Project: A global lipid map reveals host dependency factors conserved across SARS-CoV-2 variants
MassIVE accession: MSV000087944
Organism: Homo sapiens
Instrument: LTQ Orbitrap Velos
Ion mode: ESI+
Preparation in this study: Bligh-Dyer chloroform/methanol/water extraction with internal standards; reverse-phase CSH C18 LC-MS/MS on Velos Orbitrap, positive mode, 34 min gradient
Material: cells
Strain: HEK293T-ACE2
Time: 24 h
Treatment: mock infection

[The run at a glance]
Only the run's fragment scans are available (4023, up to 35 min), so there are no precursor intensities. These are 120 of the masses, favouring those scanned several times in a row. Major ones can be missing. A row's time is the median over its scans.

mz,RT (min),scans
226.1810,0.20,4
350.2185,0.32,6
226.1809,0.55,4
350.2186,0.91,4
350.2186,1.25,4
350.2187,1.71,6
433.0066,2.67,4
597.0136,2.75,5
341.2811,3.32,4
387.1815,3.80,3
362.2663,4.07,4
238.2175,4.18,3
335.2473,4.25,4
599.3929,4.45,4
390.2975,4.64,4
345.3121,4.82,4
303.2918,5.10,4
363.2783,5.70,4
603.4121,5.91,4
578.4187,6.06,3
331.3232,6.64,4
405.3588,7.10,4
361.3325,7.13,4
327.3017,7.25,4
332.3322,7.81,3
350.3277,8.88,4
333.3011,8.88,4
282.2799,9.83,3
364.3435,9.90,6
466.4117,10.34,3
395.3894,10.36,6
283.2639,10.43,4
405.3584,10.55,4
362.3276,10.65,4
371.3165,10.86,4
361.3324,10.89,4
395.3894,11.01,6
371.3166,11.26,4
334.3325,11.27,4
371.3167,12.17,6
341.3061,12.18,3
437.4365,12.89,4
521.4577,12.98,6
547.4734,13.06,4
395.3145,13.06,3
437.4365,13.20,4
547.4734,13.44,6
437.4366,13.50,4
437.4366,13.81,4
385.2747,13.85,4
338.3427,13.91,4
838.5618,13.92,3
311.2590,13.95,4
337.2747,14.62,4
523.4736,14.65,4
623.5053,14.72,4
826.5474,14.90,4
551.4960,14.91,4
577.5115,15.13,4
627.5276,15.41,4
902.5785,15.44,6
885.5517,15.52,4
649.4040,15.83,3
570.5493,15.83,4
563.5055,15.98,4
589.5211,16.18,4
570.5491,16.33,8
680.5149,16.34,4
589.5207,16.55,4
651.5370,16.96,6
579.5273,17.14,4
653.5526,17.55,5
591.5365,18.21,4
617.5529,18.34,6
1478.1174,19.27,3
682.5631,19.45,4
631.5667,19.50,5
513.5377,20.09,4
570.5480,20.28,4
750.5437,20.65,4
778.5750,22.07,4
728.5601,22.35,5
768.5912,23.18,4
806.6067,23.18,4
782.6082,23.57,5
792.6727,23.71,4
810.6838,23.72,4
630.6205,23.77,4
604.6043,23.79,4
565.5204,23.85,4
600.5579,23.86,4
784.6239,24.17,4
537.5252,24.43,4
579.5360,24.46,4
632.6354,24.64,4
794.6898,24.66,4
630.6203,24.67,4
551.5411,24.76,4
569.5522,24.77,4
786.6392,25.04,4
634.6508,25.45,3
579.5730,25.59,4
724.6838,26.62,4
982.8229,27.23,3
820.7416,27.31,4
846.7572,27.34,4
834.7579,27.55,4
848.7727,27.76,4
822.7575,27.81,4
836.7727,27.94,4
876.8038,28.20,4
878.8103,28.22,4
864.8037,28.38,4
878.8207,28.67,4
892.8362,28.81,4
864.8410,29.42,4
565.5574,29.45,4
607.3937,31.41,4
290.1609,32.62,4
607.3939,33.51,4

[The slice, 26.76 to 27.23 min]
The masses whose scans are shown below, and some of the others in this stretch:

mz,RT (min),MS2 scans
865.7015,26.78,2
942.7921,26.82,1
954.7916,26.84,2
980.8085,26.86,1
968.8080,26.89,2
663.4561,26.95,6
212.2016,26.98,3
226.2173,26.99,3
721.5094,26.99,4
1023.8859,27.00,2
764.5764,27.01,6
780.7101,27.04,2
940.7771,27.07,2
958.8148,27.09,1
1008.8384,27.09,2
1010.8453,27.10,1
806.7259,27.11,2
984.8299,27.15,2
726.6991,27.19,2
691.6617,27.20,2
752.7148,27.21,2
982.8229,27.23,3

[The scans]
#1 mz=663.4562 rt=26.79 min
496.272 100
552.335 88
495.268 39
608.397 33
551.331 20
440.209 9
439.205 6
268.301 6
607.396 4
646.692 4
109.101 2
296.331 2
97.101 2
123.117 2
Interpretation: Likely Tris(2,4-di-tert-butylphenyl)phosphate, CC(C)(C)c1ccc(OP(=O)(Oc2ccc(C(C)(C)C)cc2C(C)(C)C)Oc2ccc(C(C)(C)C)cc2C(C)(C)C)c(C(C)(C)C)c1 (C42H63O4P, [M+H]+).

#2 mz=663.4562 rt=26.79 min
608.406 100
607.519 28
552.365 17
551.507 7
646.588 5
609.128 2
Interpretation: Ion formula C42H64O4P+; adduct and structure open. This scan alone may not settle the call. Some main peaks are unassigned, so the spectrum may be mixed.

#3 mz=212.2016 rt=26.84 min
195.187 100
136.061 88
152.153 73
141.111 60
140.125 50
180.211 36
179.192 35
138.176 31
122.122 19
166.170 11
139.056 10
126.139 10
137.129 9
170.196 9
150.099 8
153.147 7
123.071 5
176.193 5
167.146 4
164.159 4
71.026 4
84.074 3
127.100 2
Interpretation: Ion formula probably C13H26NO+. Some main peaks are unassigned, so the spectrum may be mixed.

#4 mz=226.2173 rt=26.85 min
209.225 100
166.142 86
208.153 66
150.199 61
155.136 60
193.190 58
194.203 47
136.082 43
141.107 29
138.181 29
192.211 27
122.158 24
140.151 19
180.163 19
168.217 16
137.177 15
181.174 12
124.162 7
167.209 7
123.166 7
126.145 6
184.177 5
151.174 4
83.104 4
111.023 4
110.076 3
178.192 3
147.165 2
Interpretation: Ion formula probably C14H28NO+. This scan alone may not settle the call. Some main peaks are unassigned, so the spectrum may be mixed.

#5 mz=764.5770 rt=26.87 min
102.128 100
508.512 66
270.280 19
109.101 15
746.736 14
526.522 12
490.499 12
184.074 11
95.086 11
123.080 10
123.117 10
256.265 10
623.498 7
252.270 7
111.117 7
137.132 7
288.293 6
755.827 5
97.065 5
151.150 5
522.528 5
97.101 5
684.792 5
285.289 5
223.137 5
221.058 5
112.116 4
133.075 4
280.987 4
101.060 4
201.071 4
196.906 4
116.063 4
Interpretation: Small ions: 137.132 C10H17+, 123.117 C9H15+, 111.117 C8H15+, 109.101 C8H13+, 102.128 C6H16N+, 97.101 C7H13+, 95.086 C7H11+. Formula: undetermined. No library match.

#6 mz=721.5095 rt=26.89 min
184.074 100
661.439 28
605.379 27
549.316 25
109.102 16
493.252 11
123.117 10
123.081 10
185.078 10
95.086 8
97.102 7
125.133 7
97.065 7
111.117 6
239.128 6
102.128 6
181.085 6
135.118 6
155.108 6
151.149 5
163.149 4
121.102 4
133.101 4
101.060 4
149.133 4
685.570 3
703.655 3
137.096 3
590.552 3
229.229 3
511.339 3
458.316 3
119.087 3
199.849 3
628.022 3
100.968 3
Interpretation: Small ions: 155.108 C9H15O2+, 151.149 C11H19+, 135.118 C10H15+, 125.133 C9H17+, 123.117 C9H15+, 111.117 C8H15+, 109.102 C8H13+, 102.128 C6H16N+, 97.102 C7H13+, 97.065 C6H9O+, 95.086 C7H11+. Formula: undetermined. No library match.

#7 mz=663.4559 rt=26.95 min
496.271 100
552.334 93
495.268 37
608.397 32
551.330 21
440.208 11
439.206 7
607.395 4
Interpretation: Likely Tris(2,4-di-tert-butylphenyl)phosphate, CC(C)(C)c1ccc(OP(=O)(Oc2ccc(C(C)(C)C)cc2C(C)(C)C)Oc2ccc(C(C)(C)C)cc2C(C)(C)C)c(C(C)(C)C)c1 (C42H63O4P, [M+H]+).

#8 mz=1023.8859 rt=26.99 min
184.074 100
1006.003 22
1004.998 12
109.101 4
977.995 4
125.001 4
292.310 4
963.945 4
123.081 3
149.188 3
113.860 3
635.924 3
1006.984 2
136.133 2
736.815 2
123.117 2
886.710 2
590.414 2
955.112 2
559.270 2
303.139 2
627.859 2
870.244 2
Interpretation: Ion formula probably C61H120N2O7P+.
Peaks: 109.101 C8H13+; 184.074 C5H15NO4P+

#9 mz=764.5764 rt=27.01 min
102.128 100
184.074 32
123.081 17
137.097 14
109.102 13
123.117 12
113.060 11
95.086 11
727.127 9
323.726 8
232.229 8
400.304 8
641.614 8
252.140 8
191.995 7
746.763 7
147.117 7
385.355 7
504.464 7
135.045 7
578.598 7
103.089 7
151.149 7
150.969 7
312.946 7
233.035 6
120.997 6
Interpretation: Small ions: 151.149 C11H19+, 147.117 C11H15+, 137.097 C9H13O+, 123.117 C9H15+, 123.081 C8H11O+, 109.102 C8H13+, 102.128 C6H16N+, 95.086 C7H11+. Formula: undetermined. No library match.

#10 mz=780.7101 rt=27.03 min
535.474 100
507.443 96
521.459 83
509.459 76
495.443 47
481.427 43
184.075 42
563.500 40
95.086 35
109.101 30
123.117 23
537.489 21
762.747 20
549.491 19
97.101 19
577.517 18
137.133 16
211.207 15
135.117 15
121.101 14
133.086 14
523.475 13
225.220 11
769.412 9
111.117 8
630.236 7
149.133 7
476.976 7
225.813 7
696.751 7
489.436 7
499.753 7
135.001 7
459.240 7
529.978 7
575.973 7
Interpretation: Level 3: TG 45:1 | C48H90O6 | [M+NH4]+. Only the total of carbons and double bonds is known.
Peaks: 95.086 C7H11+; 97.101 C7H13+; 109.101 C8H13+; 111.117 C8H15+; 121.101 C9H13+; 123.117 C9H15+; 135.117 C10H15+; 137.133 C10H17+; 149.133 C11H17+; 211.207 C14H27O+; 481.427 C30H57O4+; 495.443 C31H59O4+; 507.443 C32H59O4+; 509.459 C32H61O4+; 521.459 C33H61O4+; 523.475 C33H63O4+; 535.474 C34H63O4+; 537.489 C34H65O4+; 549.491 C35H65O4+

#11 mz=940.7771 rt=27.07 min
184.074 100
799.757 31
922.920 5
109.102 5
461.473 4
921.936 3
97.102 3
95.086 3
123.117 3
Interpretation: Ion formula C55H107NO8P+; adduct and structure open. Estimated probability 0.99. Likely class: Glycerophospholipids.
Peaks: 109.102 C8H13+; 184.074 C5H15NO4P+; 461.473 C32H61O+; 799.757 C53H99O4+

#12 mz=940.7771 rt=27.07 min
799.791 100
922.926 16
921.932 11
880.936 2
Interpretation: Ion formula C55H107NO8P+; adduct and structure open. Estimated probability 0.97. Likely class: Glycerophospholipids. This scan alone may not settle the call.
Peaks: 799.791 C54H103O3+

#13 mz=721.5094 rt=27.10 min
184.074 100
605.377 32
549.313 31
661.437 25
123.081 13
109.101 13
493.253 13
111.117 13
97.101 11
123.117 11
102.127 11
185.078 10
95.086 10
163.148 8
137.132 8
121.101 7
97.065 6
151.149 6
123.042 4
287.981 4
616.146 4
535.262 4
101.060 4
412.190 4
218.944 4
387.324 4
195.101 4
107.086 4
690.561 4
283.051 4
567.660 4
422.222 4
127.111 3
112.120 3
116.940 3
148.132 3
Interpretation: Small ions: 163.148 C12H19+, 151.149 C11H19+, 137.132 C10H17+, 123.117 C9H15+, 121.101 C9H13+, 111.117 C8H15+, 109.101 C8H13+, 102.127 C6H16N+, 97.101 C7H13+, 95.086 C7H11+. Formula: undetermined. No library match.

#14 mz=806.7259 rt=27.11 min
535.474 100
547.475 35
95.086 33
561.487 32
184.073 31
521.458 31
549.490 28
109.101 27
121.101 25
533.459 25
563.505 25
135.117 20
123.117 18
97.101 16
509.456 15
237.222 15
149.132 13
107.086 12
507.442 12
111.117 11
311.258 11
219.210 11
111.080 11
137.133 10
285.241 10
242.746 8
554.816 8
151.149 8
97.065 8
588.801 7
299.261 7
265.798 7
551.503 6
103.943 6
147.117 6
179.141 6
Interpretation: [M+NH4]+ of TG 47:2, C50H92O6 (rule-based lipid annotation).
Peaks: 95.086 C7H11+; 97.065 C6H9O+; 97.101 C7H13+; 107.086 C8H11+; 109.101 C8H13+; 111.080 C7H11O+; 111.117 C8H15+; 121.101 C9H13+; 123.117 C9H15+; 135.117 C10H15+; 137.133 C10H17+; 147.117 C11H15+; 149.132 C11H17+; 151.149 C11H19+; 219.210 C16H27+; 237.222 C16H29O+; 311.258 C19H35O3+; 507.442 C32H59O4+; 509.456 C32H61O4+; 521.458 C33H61O4+; 533.459 C34H61O4+; 535.474 C34H63O4+; 547.475 C35H63O4+; 549.490 C35H65O4+; 551.503 C35H67O4+; 561.487 C36H65O4+; 563.505 C36H67O4+

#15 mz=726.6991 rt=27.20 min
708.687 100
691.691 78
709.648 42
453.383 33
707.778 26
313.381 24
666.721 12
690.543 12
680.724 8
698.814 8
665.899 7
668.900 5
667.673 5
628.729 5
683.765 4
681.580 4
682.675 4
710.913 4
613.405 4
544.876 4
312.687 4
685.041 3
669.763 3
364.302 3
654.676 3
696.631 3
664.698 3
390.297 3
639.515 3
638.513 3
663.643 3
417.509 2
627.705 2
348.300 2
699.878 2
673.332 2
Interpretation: Probably Cer 45:0;O4, C45H91NO5, as [M+H]+.

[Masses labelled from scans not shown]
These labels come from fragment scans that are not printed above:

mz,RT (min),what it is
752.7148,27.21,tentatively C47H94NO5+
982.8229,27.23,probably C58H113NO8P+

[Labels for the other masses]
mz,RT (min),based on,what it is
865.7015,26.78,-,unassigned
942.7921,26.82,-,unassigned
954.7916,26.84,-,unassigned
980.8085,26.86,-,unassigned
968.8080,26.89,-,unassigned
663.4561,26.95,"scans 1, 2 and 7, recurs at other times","likely Tris(2,4-di-tert-butylphenyl)phosphate, C42H63O4P [M+H]+, usually a lab contaminant (perhaps background, or a peak's tail)"
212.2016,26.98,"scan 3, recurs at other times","tentatively C13H26NO+ (the spectrum may be mixed) (perhaps background, or a peak's tail)"
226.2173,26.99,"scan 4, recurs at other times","tentatively C14H28NO+ (the spectrum may be mixed) (perhaps background, or a peak's tail)"
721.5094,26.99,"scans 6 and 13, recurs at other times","unassigned (perhaps background, or a peak's tail)"
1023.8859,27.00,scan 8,tentatively C61H120N2O7P+
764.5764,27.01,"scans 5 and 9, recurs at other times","unassigned (perhaps background, or a peak's tail)"
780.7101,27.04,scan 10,"TG 45:1, C48H90O6 [M+NH4]+"
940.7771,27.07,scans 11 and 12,C55H107NO8P+
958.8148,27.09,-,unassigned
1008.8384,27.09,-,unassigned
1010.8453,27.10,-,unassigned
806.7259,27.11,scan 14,"TG 47:2, C50H92O6 [M+NH4]+"
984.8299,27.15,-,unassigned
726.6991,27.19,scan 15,"likely Cer 45:0;O4, C45H91NO5 [M+H]+"
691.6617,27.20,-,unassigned